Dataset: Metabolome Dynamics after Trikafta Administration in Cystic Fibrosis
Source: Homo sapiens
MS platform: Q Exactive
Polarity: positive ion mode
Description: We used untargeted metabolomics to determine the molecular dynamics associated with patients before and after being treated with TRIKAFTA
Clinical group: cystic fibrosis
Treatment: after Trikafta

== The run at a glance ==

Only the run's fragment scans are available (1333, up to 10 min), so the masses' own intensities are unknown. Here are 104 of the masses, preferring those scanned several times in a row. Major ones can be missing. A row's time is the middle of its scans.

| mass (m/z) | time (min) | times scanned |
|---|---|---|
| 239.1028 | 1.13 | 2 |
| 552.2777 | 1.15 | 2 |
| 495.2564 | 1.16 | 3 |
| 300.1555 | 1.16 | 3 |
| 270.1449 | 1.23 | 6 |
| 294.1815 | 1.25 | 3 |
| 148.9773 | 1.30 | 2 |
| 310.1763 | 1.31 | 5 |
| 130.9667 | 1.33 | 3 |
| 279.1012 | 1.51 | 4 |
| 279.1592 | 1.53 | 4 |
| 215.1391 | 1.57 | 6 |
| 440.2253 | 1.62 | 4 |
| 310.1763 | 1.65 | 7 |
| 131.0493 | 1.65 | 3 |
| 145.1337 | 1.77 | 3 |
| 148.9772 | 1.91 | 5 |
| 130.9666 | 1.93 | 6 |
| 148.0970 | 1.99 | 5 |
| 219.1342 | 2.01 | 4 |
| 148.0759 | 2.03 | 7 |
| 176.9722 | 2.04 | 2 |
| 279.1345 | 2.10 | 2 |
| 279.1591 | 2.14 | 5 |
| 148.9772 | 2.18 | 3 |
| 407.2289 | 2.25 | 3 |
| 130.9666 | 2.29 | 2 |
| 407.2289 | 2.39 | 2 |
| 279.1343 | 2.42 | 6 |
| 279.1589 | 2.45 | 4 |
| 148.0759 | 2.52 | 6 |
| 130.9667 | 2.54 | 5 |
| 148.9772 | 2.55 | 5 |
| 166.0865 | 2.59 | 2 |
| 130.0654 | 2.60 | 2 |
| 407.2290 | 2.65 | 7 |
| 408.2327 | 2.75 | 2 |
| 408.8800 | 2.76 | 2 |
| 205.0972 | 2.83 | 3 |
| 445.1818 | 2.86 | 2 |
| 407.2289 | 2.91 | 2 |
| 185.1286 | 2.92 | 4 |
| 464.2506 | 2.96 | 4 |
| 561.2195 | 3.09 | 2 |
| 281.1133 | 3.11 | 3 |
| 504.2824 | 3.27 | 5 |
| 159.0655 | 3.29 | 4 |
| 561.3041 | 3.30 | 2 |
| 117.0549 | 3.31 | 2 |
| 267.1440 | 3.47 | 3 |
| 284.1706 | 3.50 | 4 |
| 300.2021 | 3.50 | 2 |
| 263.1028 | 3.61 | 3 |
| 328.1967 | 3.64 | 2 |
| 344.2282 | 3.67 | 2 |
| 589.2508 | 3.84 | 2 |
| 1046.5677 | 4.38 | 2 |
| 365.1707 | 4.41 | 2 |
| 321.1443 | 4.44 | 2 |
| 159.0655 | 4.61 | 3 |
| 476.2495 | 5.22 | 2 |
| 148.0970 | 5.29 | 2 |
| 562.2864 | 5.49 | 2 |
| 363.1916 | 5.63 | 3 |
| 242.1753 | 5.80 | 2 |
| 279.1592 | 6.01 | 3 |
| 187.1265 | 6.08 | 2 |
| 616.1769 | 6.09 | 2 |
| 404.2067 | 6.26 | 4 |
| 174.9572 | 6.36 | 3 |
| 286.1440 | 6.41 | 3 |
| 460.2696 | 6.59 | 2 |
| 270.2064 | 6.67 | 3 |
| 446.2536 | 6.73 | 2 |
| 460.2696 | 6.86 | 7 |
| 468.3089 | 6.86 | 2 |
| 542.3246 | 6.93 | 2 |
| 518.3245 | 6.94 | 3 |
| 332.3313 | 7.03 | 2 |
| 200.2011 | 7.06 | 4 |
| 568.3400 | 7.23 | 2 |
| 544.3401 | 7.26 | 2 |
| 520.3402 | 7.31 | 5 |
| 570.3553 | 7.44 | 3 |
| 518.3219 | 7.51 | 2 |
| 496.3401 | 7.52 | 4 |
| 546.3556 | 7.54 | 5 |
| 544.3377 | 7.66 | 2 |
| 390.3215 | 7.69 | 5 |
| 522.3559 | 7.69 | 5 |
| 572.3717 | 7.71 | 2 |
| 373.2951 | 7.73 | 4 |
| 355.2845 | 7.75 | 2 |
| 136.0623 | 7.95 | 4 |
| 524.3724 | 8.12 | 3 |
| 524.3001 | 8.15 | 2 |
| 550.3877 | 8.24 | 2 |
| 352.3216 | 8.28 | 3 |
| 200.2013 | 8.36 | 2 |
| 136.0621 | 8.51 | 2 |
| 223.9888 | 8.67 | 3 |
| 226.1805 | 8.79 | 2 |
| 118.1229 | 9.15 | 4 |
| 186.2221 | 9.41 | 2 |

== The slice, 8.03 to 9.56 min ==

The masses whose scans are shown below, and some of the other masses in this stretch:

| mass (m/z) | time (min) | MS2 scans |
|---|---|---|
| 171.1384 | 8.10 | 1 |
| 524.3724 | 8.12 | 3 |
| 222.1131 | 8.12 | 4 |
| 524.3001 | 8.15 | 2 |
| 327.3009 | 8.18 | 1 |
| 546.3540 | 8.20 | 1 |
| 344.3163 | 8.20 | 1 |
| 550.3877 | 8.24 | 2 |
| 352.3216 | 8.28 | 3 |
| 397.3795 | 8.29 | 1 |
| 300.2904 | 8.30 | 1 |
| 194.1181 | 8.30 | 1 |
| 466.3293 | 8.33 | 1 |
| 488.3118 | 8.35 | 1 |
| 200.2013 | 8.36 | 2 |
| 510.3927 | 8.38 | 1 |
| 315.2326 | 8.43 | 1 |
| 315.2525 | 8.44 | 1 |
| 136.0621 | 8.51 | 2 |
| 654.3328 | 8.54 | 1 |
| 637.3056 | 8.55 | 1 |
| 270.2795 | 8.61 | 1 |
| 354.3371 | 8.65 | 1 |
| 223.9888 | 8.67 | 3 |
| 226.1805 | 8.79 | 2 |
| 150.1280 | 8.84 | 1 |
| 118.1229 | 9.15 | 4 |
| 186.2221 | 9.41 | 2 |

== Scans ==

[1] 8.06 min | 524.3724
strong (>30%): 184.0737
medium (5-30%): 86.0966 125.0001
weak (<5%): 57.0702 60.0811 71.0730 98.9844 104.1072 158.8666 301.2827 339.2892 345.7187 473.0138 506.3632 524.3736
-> LPC 18:0, C26H54NO7P, [M+H]+; lysophosphatidylcholine by its class-specific fragments.
Assigned peaks:
  524.3736 precursor
  184.0737 C5H15NO4P+
  125.0001 C2H6O4P+
  86.0966 C5H12N+
  60.0811 C3H10N+

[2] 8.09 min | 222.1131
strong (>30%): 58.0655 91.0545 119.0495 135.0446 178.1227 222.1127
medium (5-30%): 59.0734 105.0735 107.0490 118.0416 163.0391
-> Ion formula C12H16NO3+; adduct and structure open.
Assigned peaks:
  222.1127 precursor
  178.1227 C11H16NO+ loss of CO2
  163.0391 C9H7O3+ loss of C3H9N
  135.0446 C8H7O2+ loss of C4H9NO
  119.0495 C8H7O+
  118.0416 C8H6O+•
  107.0490 C7H7O+
  91.0545 C7H7+
  58.0655 C3H8N+

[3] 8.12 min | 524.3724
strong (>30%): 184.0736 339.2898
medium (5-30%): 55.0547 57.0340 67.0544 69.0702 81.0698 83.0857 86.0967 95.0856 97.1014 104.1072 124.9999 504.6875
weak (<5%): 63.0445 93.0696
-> Level 3: LPC 18:0 | C26H54NO7P | [M+H]+.
Assigned peaks:
  339.2898 C21H39O3+
  184.0736 C5H15NO4P+
  124.9999 C2H6O4P+
  104.1072 C5H14NO+
  97.1014 C7H13+
  95.0856 C7H11+
  93.0696 C7H9+
  86.0967 C5H12N+
  83.0857 C6H11+
  81.0698 C6H9+
  69.0702 C5H9+
  67.0544 C5H7+
  63.0445 C2H7O2+
  57.0340 C3H5O+
  55.0547 C4H7+

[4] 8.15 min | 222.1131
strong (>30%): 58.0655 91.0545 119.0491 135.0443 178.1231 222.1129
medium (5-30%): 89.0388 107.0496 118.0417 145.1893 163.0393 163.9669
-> Ion formula C12H16NO3+; adduct and structure open.
Assigned peaks:
  222.1129 precursor
  178.1231 C11H16NO+ loss of CO2
  163.0393 C9H7O3+ loss of C3H9N
  135.0443 C8H7O2+ loss of C4H9NO
  119.0491 C8H7O+
  118.0417 C8H6O+•
  107.0496 C7H7O+
  91.0545 C7H7+
  89.0388 C7H5+
  58.0655 C3H8N+

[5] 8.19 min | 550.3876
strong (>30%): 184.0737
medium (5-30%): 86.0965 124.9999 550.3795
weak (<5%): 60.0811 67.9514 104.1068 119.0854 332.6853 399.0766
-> Lipid: LPC 20:1 (C28H56NO7P, [M+H]+). The chain is known only by its carbons and double bonds.
Assigned peaks:
  184.0737 C5H15NO4P+
  124.9999 C2H6O4P+
  119.0854 C9H11+
  104.1068 C5H14NO+
  86.0965 C5H12N+
  60.0811 C3H10N+

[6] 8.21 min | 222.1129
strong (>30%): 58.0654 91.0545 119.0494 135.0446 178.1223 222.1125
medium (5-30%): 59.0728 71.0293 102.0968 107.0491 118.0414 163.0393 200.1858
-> Ion formula C12H16NO3+; adduct and structure open.
Assigned peaks:
  222.1125 precursor
  178.1223 C11H16NO+ loss of CO2
  163.0393 C9H7O3+ loss of C3H9N
  135.0446 C8H7O2+ loss of C4H9NO
  119.0494 C8H7O+
  118.0414 C8H6O+•
  107.0491 C7H7O+
  91.0545 C7H7+
  58.0654 C3H8N+

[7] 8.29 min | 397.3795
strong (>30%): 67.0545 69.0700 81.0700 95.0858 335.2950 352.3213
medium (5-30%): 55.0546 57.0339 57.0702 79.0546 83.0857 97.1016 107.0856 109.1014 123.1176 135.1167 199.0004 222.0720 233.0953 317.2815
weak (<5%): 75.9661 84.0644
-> Precursor loses C2H7N to 352.3213. Low-mass fragments fit 135.1167 C10H15+, 109.1014 C8H13+, 107.0856 C8H11+, 97.1016 C7H13+, 95.0858 C7H11+, 83.0857 C6H11+, 81.0700 C6H9+, 79.0546 C6H7+, 69.0700 C5H9+, 67.0545 C5H7+, 57.0702 C4H9+, 57.0339 C3H5O+, 55.0546 C4H7+. Tentative formulas, best first: C24H49N2O2+ 0.41.

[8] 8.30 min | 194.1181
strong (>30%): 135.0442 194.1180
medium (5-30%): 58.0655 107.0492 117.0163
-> Tentatively (4-carboxyphenyl)methyl-trimethylazanium, C[N+](C)(C)Cc1ccc(C(=O)O)cc1 (C11H16NO2, [M]+).
Assigned peaks:
  194.1180 precursor
  135.0442 C8H7O2+ loss of C3H9N
  107.0492 C7H7O+ loss of C4H9NO
  58.0655 C3H8N+
Chance of each structure for C11H16NO2 [M]+:
  58% (4-carboxyphenyl)methyl-trimethylazanium, C[N+](C)(C)Cc1ccc(C(=O)O)cc1
  6% (3-carboxyphenyl)methyl-trimethylazanium, C[N+](C)(C)Cc1cccc(C(=O)O)c1
  36% something else

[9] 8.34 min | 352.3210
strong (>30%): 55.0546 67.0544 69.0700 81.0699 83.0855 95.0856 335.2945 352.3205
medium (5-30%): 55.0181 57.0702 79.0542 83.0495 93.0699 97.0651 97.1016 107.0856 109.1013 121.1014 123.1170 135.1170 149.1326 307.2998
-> Ion formula C22H42NO2+; adduct and structure open.
Assigned peaks:
  352.3205 precursor
  335.2945 C22H39O2+ loss of NH3
  307.2998 C21H39O+ loss of CH3NO
  149.1326 C11H17+
  135.1170 C10H15+
  123.1170 C9H15+
  121.1014 C9H13+
  109.1013 C8H13+
  107.0856 C8H11+
  97.1016 C7H13+
  97.0651 C6H9O+
  95.0856 C7H11+
  93.0699 C7H9+
  83.0855 C6H11+
  83.0495 C5H7O+
  81.0699 C6H9+
  79.0542 C6H7+
  69.0700 C5H9+
  67.0544 C5H7+
  57.0702 C4H9+
  55.0546 C4H7+
  55.0181 C3H3O+

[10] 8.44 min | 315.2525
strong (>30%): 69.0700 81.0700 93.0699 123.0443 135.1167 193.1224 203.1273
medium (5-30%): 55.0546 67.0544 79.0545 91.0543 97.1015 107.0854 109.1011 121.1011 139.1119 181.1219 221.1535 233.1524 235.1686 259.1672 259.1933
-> Tentative composition C18H35O4+.
Assigned peaks:
  235.1686 C15H23O2+
  203.1273 C10H19O4+
  139.1119 C9H15O+
  135.1167 C10H15+
  123.0443 C7H7O2+
  121.1011 C9H13+
  109.1011 C8H13+
  107.0854 C8H11+
  97.1015 C7H13+
  93.0699 C7H9+
  91.0543 C7H7+
  81.0700 C6H9+
  79.0545 C6H7+
  69.0700 C5H9+
  67.0544 C5H7+
  55.0546 C4H7+

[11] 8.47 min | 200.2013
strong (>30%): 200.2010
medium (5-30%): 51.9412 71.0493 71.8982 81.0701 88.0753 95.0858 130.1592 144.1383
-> Ion C12H26NO+, likely [M+H]+ of C12H25NO; structure open.
Assigned peaks:
  200.2010 precursor
  144.1383 C8H18NO+ loss of C4H8
  130.1592 C8H20N+ loss of C4H6O
  95.0858 C7H11+
  88.0753 C4H10NO+
  81.0701 C6H9+
  71.0493 C4H7O+

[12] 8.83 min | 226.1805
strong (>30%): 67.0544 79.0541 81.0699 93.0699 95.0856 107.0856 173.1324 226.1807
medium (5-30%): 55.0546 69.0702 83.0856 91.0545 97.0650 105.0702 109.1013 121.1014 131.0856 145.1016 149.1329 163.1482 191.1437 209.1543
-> Ion formula C13H24NO2+; adduct and structure open.
Assigned peaks:
  226.1807 precursor
  209.1543 C13H21O2+ loss of NH3
  191.1437 C13H19O+ loss of H2O + NH3
  173.1324 C13H17+ loss of 2 H2O + NH3
  163.1482 C12H19+ loss of CH5NO2
  149.1329 C11H17+ loss of C2H7NO2
  145.1016 C11H13+
  131.0856 C10H11+
  121.1014 C9H13+
  109.1013 C8H13+
  107.0856 C8H11+
  105.0702 C8H9+
  97.0650 C6H9O+
  95.0856 C7H11+
  93.0699 C7H9+
  91.0545 C7H7+
  83.0856 C6H11+
  81.0699 C6H9+
  79.0541 C6H7+
  69.0702 C5H9+
  67.0544 C5H7+
  55.0546 C4H7+

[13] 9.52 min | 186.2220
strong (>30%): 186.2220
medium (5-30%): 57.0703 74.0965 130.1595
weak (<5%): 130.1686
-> Ion formula C12H28N+; adduct and structure open. Class: Organonitrogen compounds.
Assigned peaks:
  186.2220 precursor
  130.1595 C8H20N+ loss of C4H8
  74.0965 C4H12N+
  57.0703 C4H9+

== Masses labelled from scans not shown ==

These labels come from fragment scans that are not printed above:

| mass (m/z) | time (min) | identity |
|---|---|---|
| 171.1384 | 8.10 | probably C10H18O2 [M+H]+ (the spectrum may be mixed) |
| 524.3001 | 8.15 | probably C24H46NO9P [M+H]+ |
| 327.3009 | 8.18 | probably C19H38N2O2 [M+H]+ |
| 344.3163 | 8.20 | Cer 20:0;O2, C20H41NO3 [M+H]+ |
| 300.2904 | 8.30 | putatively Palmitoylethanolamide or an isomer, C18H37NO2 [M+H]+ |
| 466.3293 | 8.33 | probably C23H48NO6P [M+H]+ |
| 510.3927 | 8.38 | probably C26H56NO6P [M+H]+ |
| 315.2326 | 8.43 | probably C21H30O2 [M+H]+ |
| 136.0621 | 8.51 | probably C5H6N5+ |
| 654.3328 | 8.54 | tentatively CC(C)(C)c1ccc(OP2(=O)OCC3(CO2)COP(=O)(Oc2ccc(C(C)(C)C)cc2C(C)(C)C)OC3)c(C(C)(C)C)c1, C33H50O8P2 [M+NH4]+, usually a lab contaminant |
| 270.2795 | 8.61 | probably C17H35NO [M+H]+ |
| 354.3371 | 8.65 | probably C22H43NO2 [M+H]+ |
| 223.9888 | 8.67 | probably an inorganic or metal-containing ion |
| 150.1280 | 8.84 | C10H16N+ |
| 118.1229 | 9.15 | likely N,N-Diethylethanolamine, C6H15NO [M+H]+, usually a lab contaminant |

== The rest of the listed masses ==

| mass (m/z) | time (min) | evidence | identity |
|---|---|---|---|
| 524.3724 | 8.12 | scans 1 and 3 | LPC 18:0, C26H54NO7P [M+H]+ |
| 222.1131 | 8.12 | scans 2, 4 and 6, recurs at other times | C12H16NO3+ (perhaps background, or a peak's tail) |
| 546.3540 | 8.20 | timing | probably [M+Na]+ of the molecule that gives 524.3724 (LPC 18:0) |
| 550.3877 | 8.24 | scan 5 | LPC 20:1, C28H56NO7P [M+H]+ |
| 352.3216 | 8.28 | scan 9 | C22H42NO2+ |
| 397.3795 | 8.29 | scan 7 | unknown |
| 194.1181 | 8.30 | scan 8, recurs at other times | tentatively (4-carboxyphenyl)methyl-trimethylazanium, C11H16NO2 [M]+, usually a lab contaminant (perhaps background, or a peak's tail) |
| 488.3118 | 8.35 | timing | probably [M+Na]+ of the molecule that gives 466.3293 (C23H48NO6P) |
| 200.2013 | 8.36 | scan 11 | probably C12H25NO [M+H]+ |
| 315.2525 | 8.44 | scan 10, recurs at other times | tentatively C18H35O4+ (perhaps background, or a peak's tail) |
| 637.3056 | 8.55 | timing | probably [M+H]+ of the molecule that gives 654.3328 (C33H50O8P2), usually a lab contaminant |
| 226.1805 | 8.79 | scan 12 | C13H24NO2+ |
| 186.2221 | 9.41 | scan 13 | C12H28N+ |

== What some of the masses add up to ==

- At 8.12 min, 2 masses probably come from one molecule, LPC 18:0 (C26H54NO7P): 524.3724 [M+H]+ and 546.3540 [M+Na]+.
- At 8.33 min, 2 masses probably come from one molecule, C23H48NO6P: 466.3293 [M+H]+ and 488.3118 [M+Na]+.
- At 8.54 min, 2 masses probably come from one molecule, tentatively CC(C)(C)c1ccc(OP2(=O)OCC3(CO2)COP(=O)(Oc2ccc(C(C)(C)C)cc2C(C)(C)C)OC3)c(C(C)(C)C)c1 (C33H50O8P2), usually a lab contaminant: 654.3328 [M+NH4]+ and 637.3056 [M+H]+.